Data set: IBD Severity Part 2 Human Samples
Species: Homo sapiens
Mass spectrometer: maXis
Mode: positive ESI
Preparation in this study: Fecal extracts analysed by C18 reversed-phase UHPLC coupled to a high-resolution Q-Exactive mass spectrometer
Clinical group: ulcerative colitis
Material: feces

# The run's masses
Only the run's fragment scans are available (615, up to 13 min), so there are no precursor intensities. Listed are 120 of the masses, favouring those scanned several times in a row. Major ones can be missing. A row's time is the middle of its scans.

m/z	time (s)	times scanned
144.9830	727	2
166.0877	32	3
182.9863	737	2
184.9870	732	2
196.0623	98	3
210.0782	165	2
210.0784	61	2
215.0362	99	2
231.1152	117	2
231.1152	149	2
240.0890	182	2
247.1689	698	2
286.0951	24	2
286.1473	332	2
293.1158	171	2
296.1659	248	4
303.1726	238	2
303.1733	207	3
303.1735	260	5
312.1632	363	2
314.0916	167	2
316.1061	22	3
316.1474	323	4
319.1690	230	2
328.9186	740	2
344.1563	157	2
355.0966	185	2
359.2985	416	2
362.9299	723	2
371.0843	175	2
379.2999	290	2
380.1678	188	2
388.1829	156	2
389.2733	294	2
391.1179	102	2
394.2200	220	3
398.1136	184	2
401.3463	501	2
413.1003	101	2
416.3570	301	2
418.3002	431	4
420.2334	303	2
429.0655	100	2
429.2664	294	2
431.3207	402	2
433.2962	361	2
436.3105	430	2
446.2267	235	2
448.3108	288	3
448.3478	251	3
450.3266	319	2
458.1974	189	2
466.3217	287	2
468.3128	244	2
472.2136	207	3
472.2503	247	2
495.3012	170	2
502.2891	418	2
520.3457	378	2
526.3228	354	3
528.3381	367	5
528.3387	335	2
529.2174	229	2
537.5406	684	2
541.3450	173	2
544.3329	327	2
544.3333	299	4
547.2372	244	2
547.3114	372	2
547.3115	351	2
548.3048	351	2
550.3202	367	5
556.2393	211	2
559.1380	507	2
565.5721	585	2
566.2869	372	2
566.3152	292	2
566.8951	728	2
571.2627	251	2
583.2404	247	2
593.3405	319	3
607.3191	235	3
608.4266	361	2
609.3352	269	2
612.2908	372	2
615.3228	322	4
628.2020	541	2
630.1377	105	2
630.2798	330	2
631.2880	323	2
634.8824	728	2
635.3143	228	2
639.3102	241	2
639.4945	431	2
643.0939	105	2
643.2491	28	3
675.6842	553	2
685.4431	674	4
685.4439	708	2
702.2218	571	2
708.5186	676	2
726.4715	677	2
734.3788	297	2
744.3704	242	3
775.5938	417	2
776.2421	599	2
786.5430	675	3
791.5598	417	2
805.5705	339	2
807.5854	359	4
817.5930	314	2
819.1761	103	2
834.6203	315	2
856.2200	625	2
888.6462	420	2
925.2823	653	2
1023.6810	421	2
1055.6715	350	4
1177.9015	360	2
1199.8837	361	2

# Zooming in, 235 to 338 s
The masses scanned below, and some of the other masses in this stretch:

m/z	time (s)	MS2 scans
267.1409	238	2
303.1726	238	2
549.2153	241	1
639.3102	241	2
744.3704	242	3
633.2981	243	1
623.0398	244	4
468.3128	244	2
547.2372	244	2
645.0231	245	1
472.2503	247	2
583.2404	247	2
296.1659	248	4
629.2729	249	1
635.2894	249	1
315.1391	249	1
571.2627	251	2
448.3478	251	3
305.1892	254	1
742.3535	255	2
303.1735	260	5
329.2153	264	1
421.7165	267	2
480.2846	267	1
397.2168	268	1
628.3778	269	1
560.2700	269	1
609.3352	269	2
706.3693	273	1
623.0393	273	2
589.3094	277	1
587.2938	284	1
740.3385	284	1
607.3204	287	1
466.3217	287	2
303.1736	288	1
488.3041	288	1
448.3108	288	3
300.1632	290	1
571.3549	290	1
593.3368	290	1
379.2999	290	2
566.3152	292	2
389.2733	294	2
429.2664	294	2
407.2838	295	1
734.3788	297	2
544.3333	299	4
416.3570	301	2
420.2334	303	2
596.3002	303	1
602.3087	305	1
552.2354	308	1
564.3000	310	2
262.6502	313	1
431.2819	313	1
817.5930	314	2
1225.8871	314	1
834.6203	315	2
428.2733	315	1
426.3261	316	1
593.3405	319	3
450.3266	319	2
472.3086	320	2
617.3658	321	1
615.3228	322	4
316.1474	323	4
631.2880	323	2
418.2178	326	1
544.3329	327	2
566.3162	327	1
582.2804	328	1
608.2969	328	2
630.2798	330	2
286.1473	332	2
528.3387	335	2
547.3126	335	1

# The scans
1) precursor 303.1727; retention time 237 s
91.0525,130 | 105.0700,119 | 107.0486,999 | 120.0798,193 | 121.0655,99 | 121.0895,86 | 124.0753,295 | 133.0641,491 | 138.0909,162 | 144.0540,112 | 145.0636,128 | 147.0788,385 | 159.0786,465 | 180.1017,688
C17H23N2O3+; most likely C17H22N2O3 as [M+H]+. No structure assigned. This scan alone may not settle the call.

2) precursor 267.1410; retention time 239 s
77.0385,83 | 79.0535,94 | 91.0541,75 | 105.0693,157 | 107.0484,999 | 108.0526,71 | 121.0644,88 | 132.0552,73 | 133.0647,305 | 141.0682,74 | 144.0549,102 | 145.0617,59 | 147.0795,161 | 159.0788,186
Ion formula probably C18H19O2+.
Structure candidates for C18H22O4 [M+H-2H2O]+, most likely first:
- 20% Enterodiol, OCC(Cc1cccc(O)c1)C(CO)Cc1cccc(O)c1
- 80% none of these

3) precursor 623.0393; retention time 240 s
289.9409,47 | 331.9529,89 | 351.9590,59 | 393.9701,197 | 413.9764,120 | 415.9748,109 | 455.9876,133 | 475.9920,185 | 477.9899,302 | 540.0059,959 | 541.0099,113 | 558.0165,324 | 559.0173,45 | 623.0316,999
Likely inorganic or metal-containing ion. This scan alone may not settle the call.

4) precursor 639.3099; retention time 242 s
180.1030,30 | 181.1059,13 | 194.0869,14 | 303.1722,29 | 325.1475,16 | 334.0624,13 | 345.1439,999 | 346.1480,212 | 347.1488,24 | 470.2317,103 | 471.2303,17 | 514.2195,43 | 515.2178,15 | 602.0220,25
C33H43N4O9+; most likely C33H42N4O9 as [M+H]+. No structure assigned. Likely class: Tetrapyrroles and derivatives.

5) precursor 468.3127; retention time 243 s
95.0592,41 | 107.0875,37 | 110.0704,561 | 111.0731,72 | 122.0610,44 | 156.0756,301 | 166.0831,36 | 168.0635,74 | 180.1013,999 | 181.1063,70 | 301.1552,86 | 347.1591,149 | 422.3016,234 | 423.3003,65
Ion formula probably C24H42N3O6+.

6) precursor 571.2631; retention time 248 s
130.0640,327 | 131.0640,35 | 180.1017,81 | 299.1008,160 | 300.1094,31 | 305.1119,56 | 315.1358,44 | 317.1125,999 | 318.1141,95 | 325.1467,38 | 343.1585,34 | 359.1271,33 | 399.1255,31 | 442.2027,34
C32H35N4O6+; most likely C32H34N4O6 as [M+H]+. No structure assigned.

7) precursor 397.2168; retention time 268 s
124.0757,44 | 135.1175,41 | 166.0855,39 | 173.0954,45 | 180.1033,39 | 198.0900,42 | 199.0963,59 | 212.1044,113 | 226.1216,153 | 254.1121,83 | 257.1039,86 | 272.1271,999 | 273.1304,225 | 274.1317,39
Ion formula probably C23H29N2O4+.

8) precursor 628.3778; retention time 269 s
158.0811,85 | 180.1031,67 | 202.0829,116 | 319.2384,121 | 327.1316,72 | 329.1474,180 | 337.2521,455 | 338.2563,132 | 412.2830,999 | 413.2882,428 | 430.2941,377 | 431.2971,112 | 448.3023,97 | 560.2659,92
C32H54NO11+; most likely C32H53NO11 as [M+H]+. No structure assigned. Likely class: Steroids and steroid derivatives. This scan alone may not settle the call.
Structure candidates for C32H53NO11 [M+H]+, most likely first:
- 14% CC(CCC(=O)NCC(=O)O)C1CCC2C3C(O)CC4CC(OC5OC(CO)C(O)C(O)C5O)CCC4(C)C3CC(O)C12C (in silico)
- 86% none of these

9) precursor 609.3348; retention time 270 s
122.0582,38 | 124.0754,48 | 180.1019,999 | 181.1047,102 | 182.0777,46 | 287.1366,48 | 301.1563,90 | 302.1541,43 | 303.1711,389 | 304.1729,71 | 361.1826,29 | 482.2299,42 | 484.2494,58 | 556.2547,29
C33H45N4O7+; most likely C33H44N4O7 as [M+H]+. No structure assigned. Likely class: Tetrapyrroles and derivatives.

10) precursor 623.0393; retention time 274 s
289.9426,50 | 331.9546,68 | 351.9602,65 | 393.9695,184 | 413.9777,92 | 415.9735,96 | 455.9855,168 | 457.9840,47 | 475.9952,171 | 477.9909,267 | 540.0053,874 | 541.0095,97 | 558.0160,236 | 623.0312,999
Likely inorganic or metal-containing ion. This scan alone may not settle the call.

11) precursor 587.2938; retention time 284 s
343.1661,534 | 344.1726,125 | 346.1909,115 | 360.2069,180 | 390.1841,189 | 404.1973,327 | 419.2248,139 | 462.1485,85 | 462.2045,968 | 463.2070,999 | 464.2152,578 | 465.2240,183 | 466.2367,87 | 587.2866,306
Ion formula probably C33H39N4O6+. Likely class: Tetrapyrroles and derivatives.
Structure candidates for C33H38N4O6 [M+H]+, most likely first:
- 10% C=CC1=C(C)C(=O)NC1=CC1=NC(=Cc2[nH]c(CC3NC(=O)C(CC)=C3C)c(C)c2CCC(=O)O)C(CCC(=O)O)=C1C (in silico)
- 90% none of these

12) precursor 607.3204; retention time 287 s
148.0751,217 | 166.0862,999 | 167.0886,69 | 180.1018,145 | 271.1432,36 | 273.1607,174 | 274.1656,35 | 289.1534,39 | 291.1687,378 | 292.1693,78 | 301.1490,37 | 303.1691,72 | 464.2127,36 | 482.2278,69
C33H43N4O7+; most likely C33H42N4O7 as [M+H]+. No structure assigned. Likely class: Tetrapyrroles and derivatives.

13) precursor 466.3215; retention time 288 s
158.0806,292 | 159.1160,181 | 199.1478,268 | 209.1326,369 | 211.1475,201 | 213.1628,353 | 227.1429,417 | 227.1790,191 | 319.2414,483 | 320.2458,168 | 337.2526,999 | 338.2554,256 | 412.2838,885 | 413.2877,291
Likely glycocholic acid, CC(CCC(=O)NCC(=O)O)C1CCC2C3C(O)CC4CC(O)CCC4(C)C3CC(O)C12C (C26H43NO6, [M+H]+). Likely class: Steroids and steroid derivatives.
Structure candidates for C26H43NO6 [M+H]+, most likely first:
- 89% glycocholic acid, CC(CCC(=O)NCC(=O)O)C1CCC2C3C(O)CC4CC(O)CCC4(C)C3CC(O)C12C
- 11% none of these

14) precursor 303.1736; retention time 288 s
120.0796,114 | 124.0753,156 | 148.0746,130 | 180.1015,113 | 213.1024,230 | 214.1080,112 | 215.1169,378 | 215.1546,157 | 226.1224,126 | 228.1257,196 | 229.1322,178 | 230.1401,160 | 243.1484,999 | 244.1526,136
Ion formula probably C17H23N2O3+. This scan alone may not settle the call.
Structure candidates for C17H22N2O3 [M+H]+, most likely first:
- 13% CCC1=C(C)C(=O)NC1=Cc1[nH]c(C)c(CCC(=O)O)c1C
- 3% CCC1=C(CC)C(=Cc2[nH]cc(CCC(=O)O)c2C)NC1=O
- 84% none of these

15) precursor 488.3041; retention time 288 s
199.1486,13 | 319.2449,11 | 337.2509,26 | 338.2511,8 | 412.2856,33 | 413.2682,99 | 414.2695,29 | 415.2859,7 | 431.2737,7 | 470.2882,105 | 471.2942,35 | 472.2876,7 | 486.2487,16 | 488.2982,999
Appears at about the same time as scan 13, and the two masses fit one molecule, C26H43NO6, as [M+H]+ there and [M+Na]+ here. [M+Na]+ of C26H43NO6; best candidate, uncertain: glycocholic acid, CC(CCC(=O)NCC(=O)O)C1CCC2C3C(O)CC4CC(O)CCC4(C)C3CC(O)C12C. Likely class: Steroids and steroid derivatives.
Structure candidates for C26H43NO6 [M+Na]+, most likely first:
- 57% glycocholic acid, CC(CCC(=O)NCC(=O)O)C1CCC2C3C(O)CC4CC(O)CCC4(C)C3CC(O)C12C
- 4% CC(CCC(=O)NCC(=O)O)C1CCC2C3CC(O)C4CC(O)CCC4(C)C3CC(O)C12C
- 39% none of these

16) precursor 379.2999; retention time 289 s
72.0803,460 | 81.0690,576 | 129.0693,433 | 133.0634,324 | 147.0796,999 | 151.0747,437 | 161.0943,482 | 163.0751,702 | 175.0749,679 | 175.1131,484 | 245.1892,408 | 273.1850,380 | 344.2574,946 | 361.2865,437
Ion formula probably C22H39N2O3+.

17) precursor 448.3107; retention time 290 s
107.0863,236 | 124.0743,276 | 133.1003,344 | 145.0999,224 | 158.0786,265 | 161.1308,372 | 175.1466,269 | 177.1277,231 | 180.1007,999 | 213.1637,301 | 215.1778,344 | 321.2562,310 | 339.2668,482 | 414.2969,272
[M+H-H2O]+ of C26H43NO6; a weak lead is glycocholic acid, CC(CCC(=O)NCC(=O)O)C1CCC2C3C(O)CC4CC(O)CCC4(C)C3CC(O)C12C or something close to it.

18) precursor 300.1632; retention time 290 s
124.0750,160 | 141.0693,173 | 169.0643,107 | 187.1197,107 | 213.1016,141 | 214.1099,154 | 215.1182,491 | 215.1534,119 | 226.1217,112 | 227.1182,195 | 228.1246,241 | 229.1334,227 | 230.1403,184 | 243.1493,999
Ion formula probably C18H22NO3+. This scan alone may not settle the call. Much of the strong signal is not assigned to this ion.

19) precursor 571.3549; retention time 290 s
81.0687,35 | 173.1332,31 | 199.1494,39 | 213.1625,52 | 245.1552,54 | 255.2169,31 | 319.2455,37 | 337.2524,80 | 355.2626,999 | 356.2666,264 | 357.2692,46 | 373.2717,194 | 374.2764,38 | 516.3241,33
The ion is C30H51O10+. Much of the strong signal is not assigned to this ion.

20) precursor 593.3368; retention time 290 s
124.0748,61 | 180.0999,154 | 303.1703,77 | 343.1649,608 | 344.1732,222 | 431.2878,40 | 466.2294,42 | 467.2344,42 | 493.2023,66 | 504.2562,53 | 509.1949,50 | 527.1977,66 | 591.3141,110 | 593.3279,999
[M+H]+ of C33H44N4O6; best candidate, uncertain: Urobilinogen, CCC1=C(C)C(Cc2[nH]c(Cc3[nH]c(CC4NC(=O)C(C)=C4CC)c(C)c3CCC(=O)O)c(CCC(=O)O)c2C)NC1=O. Likely class: Tetrapyrroles and derivatives.
Structure candidates for C33H44N4O6 [M+H]+, most likely first:
- 57% Urobilinogen, CCC1=C(C)C(Cc2[nH]c(Cc3[nH]c(CC4NC(=O)C(C)=C4CC)c(C)c3CCC(=O)O)c(CCC(=O)O)c2C)NC1=O
- 5% CCC1=C(C)C(Cc2[nH]c(Cc3[nH]c(CC4NC(=O)C(CC)=C4C)c(C)c3CCC(=O)O)c(CCC(=O)O)c2C)NC1=O
- 38% none of these

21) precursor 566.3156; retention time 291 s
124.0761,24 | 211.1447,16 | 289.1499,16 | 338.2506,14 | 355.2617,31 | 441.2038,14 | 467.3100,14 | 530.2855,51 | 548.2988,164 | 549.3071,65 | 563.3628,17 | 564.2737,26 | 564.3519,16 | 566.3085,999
Ion formula probably C31H45NNaO7+. This scan alone may not settle the call.

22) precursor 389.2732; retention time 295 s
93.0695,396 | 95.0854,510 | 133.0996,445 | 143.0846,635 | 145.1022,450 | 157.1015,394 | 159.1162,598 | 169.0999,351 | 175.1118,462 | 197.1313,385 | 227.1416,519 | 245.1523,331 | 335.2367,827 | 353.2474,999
[M+H-H2O]+ of C24H38O5; a weak lead is 7-Ketodeoxycholic acid, CC(CCC(=O)O)C1CCC2C3C(=O)CC4CC(O)CCC4(C)C3CC(O)C12C or something close to it. Likely class: Steroids and steroid derivatives. This scan alone may not settle the call.
Structure candidates, most likely first:
- 20% 7-Ketodeoxycholic acid, CC(CCC(=O)O)C1CCC2C3C(=O)CC4CC(O)CCC4(C)C3CC(O)C12C as [M+H-H2O]+
- 4% CC(CCC(=O)O)C1CCC2C3=CCC4CC(O)CCC4(C)C3=CC(O)C21C as [M+H]+
- 76% none of these

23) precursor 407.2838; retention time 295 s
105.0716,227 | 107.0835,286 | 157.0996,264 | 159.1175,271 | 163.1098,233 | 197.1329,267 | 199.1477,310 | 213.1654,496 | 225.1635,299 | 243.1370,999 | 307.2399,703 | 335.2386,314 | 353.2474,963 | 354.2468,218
Ion formula probably C24H39O5+. Likely class: Steroids and steroid derivatives. This scan alone may not settle the call.

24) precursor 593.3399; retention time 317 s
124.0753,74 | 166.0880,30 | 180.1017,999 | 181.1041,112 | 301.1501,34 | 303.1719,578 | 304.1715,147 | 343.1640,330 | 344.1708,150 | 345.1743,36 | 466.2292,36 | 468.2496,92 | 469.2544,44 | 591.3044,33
Ion formula probably C33H45N4O6+. This scan alone may not settle the call.
Structure candidates for C33H44N4O6 [M+H]+, most likely first:
- 30% Urobilinogen, CCC1=C(C)C(Cc2[nH]c(Cc3[nH]c(CC4NC(=O)C(C)=C4CC)c(C)c3CCC(=O)O)c(CCC(=O)O)c2C)NC1=O
- 3% CCC1=C(C)C(Cc2[nH]c(Cc3[nH]c(CC4NC(=O)C(CC)=C4C)c(C)c3CCC(=O)O)c(CCC(=O)O)c2C)NC1=O
- 67% none of these

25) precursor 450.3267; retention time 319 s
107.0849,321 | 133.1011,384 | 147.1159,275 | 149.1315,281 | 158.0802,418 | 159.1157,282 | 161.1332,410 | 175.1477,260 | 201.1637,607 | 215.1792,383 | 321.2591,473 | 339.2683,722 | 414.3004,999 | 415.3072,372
Likely Glycoursodeoxycholic acid, CC(CCC(=O)NCC(=O)O)C1CCC2C3C(O)CC4CC(O)CCC4(C)C3CCC12C (C26H43NO5, [M+H]+). Likely class: Steroids and steroid derivatives.
Structure candidates for C26H43NO5 [M+H]+, most likely first:
- 83% Glycoursodeoxycholic acid, CC(CCC(=O)NCC(=O)O)C1CCC2C3C(O)CC4CC(O)CCC4(C)C3CCC12C
- 3% glycodeoxycholic acid, CC(CCC(=O)NCC(=O)O)C1CCC2C3CCC4CC(O)CCC4(C)C3CC(O)C12C
- 14% none of these

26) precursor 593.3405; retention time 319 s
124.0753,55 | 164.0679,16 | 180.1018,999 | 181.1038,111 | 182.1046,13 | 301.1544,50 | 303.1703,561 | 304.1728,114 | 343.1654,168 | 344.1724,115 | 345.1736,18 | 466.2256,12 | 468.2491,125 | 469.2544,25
C33H45N4O6+; most likely C33H44N4O6 as [M+H]+. No structure assigned. This scan alone may not settle the call.
Structure candidates for C33H44N4O6 [M+H]+, most likely first:
- 34% Urobilinogen, CCC1=C(C)C(Cc2[nH]c(Cc3[nH]c(CC4NC(=O)C(C)=C4CC)c(C)c3CCC(=O)O)c(CCC(=O)O)c2C)NC1=O
- 4% CCC1=C(C)C(Cc2[nH]c(Cc3[nH]c(CC4NC(=O)C(CC)=C4C)c(C)c3CCC(=O)O)c(CCC(=O)O)c2C)NC1=O
- 62% none of these

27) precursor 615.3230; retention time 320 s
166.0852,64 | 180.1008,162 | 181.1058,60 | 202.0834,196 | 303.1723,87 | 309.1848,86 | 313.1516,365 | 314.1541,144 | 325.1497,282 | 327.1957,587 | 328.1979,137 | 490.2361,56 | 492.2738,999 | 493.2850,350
Elutes with scan 26, and the two masses fit one molecule, C33H44N4O6, as [M+H]+ there and [M+Na]+ here. [M+Na]+ of C33H44N4O6; best candidate, uncertain: Urobilinogen, CCC1=C(C)C(Cc2[nH]c(Cc3[nH]c(CC4NC(=O)C(C)=C4CC)c(C)c3CCC(=O)O)c(CCC(=O)O)c2C)NC1=O. Likely class: Tetrapyrroles and derivatives. This scan alone may not settle the call.
Structure candidates for C33H44N4O6 [M+Na]+, most likely first:
- 64% Urobilinogen, CCC1=C(C)C(Cc2[nH]c(Cc3[nH]c(CC4NC(=O)C(C)=C4CC)c(C)c3CCC(=O)O)c(CCC(=O)O)c2C)NC1=O
- 6% CCC1=C(C)C(Cc2[nH]c(Cc3[nH]c(CC4NC(=O)C(CC)=C4C)c(C)c3CCC(=O)O)c(CCC(=O)O)c2C)NC1=O
- 30% none of these

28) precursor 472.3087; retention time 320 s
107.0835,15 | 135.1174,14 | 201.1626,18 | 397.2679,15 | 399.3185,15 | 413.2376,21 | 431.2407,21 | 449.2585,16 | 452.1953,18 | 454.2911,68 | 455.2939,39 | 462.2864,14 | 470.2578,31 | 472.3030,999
Comes out with scan 25, and the two masses fit one molecule, C26H43NO5, as [M+H]+ there and [M+Na]+ here. So this ion is probably C26H43NNaO5+.
Structure candidates for C26H43NO5 [M+Na]+, most likely first:
- 7% Glycohyodeoxycholic acid, CC(CCC(=O)NCC(=O)O)C1CCC2C3CC(O)C4CC(O)CCC4(C)C3CCC12C
- 3% Glycoursodeoxycholic acid, CC(CCC(=O)NCC(=O)O)C1CCC2C3C(O)CC4CC(O)CCC4(C)C3CCC12C
- 90% none of these

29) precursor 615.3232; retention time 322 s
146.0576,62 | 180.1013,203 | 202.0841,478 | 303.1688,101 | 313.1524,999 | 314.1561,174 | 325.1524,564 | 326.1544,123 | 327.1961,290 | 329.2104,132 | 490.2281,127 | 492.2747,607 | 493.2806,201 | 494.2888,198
Appears at about the same time as scan 26, and together they fit one molecule, C33H44N4O6, as [M+H]+ there and [M+Na]+ here. [M+Na]+ of C33H44N4O6; best candidate, uncertain: Urobilinogen, CCC1=C(C)C(Cc2[nH]c(Cc3[nH]c(CC4NC(=O)C(C)=C4CC)c(C)c3CCC(=O)O)c(CCC(=O)O)c2C)NC1=O. Likely class: Tetrapyrroles and derivatives. This scan alone may not settle the call.
Structure candidates for C33H44N4O6 [M+Na]+, most likely first:
- 67% Urobilinogen, CCC1=C(C)C(Cc2[nH]c(Cc3[nH]c(CC4NC(=O)C(C)=C4CC)c(C)c3CCC(=O)O)c(CCC(=O)O)c2C)NC1=O
- 6% CCC1=C(C)C(Cc2[nH]c(Cc3[nH]c(CC4NC(=O)C(CC)=C4C)c(C)c3CCC(=O)O)c(CCC(=O)O)c2C)NC1=O
- 27% none of these

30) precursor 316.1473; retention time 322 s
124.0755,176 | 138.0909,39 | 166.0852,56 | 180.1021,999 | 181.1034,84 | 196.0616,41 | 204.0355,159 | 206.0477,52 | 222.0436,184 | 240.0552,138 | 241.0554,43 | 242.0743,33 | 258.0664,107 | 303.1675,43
Likely calcium adduct ion: CaC13H26NO5+.

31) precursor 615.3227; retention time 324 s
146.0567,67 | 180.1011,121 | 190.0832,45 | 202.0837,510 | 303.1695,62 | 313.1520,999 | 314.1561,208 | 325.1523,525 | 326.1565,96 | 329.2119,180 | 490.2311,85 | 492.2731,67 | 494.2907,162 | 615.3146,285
Comes out with scan 26, and together they fit one molecule, C33H44N4O6, as [M+H]+ there and [M+Na]+ here. [M+Na]+ of C33H44N4O6; best candidate, uncertain: Urobilinogen, CCC1=C(C)C(Cc2[nH]c(Cc3[nH]c(CC4NC(=O)C(C)=C4CC)c(C)c3CCC(=O)O)c(CCC(=O)O)c2C)NC1=O. Likely class: Tetrapyrroles and derivatives.
Structure candidates for C33H44N4O6 [M+Na]+, most likely first:
- 54% Urobilinogen, CCC1=C(C)C(Cc2[nH]c(Cc3[nH]c(CC4NC(=O)C(C)=C4CC)c(C)c3CCC(=O)O)c(CCC(=O)O)c2C)NC1=O
- 16% CCC1=C(C)C(Cc2[nH]c(Cc3[nH]c(CC4NC(=O)C(CC)=C4C)c(C)c3CCC(=O)O)c(CCC(=O)O)c2C)NC1=O
- 30% none of these

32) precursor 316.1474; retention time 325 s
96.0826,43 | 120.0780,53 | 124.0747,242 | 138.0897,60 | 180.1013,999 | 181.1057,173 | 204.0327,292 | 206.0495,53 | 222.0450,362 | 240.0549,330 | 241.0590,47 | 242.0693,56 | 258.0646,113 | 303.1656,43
Likely calcium adduct ion: CaC13H26NO5+.

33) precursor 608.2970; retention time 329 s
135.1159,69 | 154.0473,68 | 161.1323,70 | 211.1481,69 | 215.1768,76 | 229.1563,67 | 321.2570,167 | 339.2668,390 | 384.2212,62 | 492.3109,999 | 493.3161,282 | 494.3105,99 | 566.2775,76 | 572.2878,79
C31H46NO9S+; most likely C31H45NO9S as [M+H]+. No structure assigned.
Structure candidates for C31H45NO9S [M+H]+, most likely first:
- 22% CC(CCC(=O)Nc1ccc(O)c(C(=O)O)c1)C1CCC2C3CCC4CC(OS(=O)(=O)O)CCC4(C)C3CC(O)C12C (in silico)
- 78% none of these

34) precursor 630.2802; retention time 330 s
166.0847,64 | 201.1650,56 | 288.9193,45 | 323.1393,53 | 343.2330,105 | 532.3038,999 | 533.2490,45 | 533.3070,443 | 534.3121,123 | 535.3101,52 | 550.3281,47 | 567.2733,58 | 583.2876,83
Comes out with scan 33, and together they fit one molecule, C31H45NO9S, as [M+H]+ there and [M+Na]+ here. So this ion is probably C31H45NNaO9S+.

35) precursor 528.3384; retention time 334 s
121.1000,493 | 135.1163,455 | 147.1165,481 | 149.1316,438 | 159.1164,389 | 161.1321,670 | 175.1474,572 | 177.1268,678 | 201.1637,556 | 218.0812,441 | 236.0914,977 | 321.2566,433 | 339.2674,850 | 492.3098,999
[M+H]+ of C31H45NO6; a weak lead is CC(CCC(=O)Nc1ccc(O)c(C(=O)O)c1)C1CCC2C3C(O)CC4CC(O)CCC4(C)C3CCC12C or something close to it. Likely class: Steroids and steroid derivatives.
Structure candidates for C31H45NO6 [M+H]+, most likely first:
- 26% CC(CCC(=O)Nc1ccc(O)c(C(=O)O)c1)C1CCC2C3C(O)CC4CC(O)CCC4(C)C3CCC12C
- 74% none of these

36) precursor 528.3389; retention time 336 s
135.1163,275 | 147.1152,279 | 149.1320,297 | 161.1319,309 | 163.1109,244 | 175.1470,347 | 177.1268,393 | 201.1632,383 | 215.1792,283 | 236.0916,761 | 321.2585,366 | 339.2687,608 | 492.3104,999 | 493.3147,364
[M+H]+ of C31H45NO6; a weak lead is CC(CCC(=O)Nc1ccc(O)c(C(=O)O)c1)C1CCC2C3C(O)CC4CC(O)CCC4(C)C3CCC12C or something close to it. Likely class: Steroids and steroid derivatives.
Structure candidates for C31H45NO6 [M+H]+, most likely first:
- 25% CC(CCC(=O)Nc1ccc(O)c(C(=O)O)c1)C1CCC2C3C(O)CC4CC(O)CCC4(C)C3CCC12C
- 75% none of these

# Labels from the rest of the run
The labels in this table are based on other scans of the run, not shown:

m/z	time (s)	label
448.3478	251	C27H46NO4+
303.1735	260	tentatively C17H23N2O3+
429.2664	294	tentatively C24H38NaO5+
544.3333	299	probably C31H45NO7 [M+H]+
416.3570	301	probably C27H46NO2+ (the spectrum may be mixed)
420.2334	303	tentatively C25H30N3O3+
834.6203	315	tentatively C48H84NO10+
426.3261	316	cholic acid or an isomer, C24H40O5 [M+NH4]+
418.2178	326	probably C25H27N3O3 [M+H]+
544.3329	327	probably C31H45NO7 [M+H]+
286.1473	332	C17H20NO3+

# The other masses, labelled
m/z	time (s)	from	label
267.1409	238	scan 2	tentatively C18H19O2+
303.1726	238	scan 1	probably C17H22N2O3 [M+H]+
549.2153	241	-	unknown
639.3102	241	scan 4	probably C33H42N4O9 [M+H]+
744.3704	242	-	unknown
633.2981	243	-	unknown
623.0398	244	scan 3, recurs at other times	probably an inorganic or metal-containing ion (perhaps background, or a peak's tail)
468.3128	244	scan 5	tentatively C24H42N3O6+
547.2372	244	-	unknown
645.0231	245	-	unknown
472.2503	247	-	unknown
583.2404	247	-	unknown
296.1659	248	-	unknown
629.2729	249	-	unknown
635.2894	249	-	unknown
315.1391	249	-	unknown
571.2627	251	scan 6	probably C32H34N4O6 [M+H]+
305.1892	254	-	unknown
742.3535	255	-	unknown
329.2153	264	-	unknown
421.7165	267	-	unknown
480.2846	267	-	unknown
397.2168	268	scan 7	tentatively C23H29N2O4+
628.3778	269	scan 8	probably C32H53NO11 [M+H]+
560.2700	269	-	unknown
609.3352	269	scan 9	probably C33H44N4O7 [M+H]+
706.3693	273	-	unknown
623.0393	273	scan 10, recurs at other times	probably an inorganic or metal-containing ion (perhaps background, or a peak's tail)
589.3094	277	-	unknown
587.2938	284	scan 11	tentatively C33H39N4O6+
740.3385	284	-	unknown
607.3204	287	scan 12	probably C33H42N4O7 [M+H]+
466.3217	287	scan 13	likely glycocholic acid, C26H43NO6 [M+H]+
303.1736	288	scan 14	tentatively C17H23N2O3+
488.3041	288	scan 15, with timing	probably [M+Na]+ of the molecule that gives 466.3217 (likely glycocholic acid)
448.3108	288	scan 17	tentatively glycocholic acid or an isomer, C26H43NO6 [M+H-H2O]+
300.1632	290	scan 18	tentatively C18H22NO3+ (the spectrum may be mixed)
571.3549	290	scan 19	probably C30H51O10+ (the spectrum may be mixed)
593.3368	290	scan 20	tentatively Urobilinogen, C33H44N4O6 [M+H]+
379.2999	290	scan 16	tentatively C22H39N2O3+
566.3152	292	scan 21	tentatively C31H45NNaO7+
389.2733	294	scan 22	tentatively 7-Ketodeoxycholic acid or an isomer, C24H38O5 [M+H-H2O]+
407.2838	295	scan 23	tentatively C24H39O5+
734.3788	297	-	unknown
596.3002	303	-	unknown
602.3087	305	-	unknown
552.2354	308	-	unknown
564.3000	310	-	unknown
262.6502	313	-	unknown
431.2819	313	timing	probably [M+Na]+ of the molecule that gives 426.3261 (cholic acid or an isomer)
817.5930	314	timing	probably [2M+H]+ of the molecule that gives 426.3261 (cholic acid or an isomer)
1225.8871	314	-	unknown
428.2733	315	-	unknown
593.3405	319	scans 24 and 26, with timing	probably [M+H]+ of the molecule that gives 615.3228 (tentatively Urobilinogen)
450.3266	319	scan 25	likely Glycoursodeoxycholic acid, C26H43NO5 [M+H]+
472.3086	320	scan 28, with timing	probably [M+Na]+ of the molecule that gives 450.3266 (likely Glycoursodeoxycholic acid)
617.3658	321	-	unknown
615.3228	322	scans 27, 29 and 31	tentatively Urobilinogen, C33H44N4O6 [M+Na]+
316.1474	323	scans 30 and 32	probably a calcium adduct ion
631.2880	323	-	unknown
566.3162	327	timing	probably [M+Na]+ of the molecule that gives 544.3329 (C31H45NO7)
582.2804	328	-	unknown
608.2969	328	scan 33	probably C31H45NO9S [M+H]+
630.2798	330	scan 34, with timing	probably [M+Na]+ of the molecule that gives 608.2969 (C31H45NO9S)
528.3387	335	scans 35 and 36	tentatively CC(CCC(=O)Nc1ccc(O)c(C(=O)O)c1)C1CCC2C3C(O)CC4CC(O)CCC4(C)C3CCC12C or an isomer, C31H45NO6 [M+H]+
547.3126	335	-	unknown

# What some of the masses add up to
- At 287 s, 2 masses probably come from one molecule, likely glycocholic acid (C26H43NO6): 466.3217 [M+H]+ and 488.3041 [M+Na]+.
- At 316 s, 3 masses probably come from one molecule, cholic acid or an isomer (C24H40O5): 426.3261 [M+NH4]+, 431.2819 [M+Na]+ and 817.5930 [2M+H]+.
- At 319 s, 2 masses probably come from one molecule, likely Glycoursodeoxycholic acid (C26H43NO5): 450.3266 [M+H]+ and 472.3086 [M+Na]+.
- At 322 s, 2 masses probably come from one molecule, tentatively Urobilinogen (C33H44N4O6): 615.3228 [M+Na]+ and 593.3405 [M+H]+.
- At 327 s, 2 masses probably come from one molecule, C31H45NO7: 544.3329 [M+H]+ and 566.3162 [M+Na]+.
- At 328 s, 2 masses probably come from one molecule, C31H45NO9S: 608.2969 [M+H]+ and 630.2798 [M+Na]+.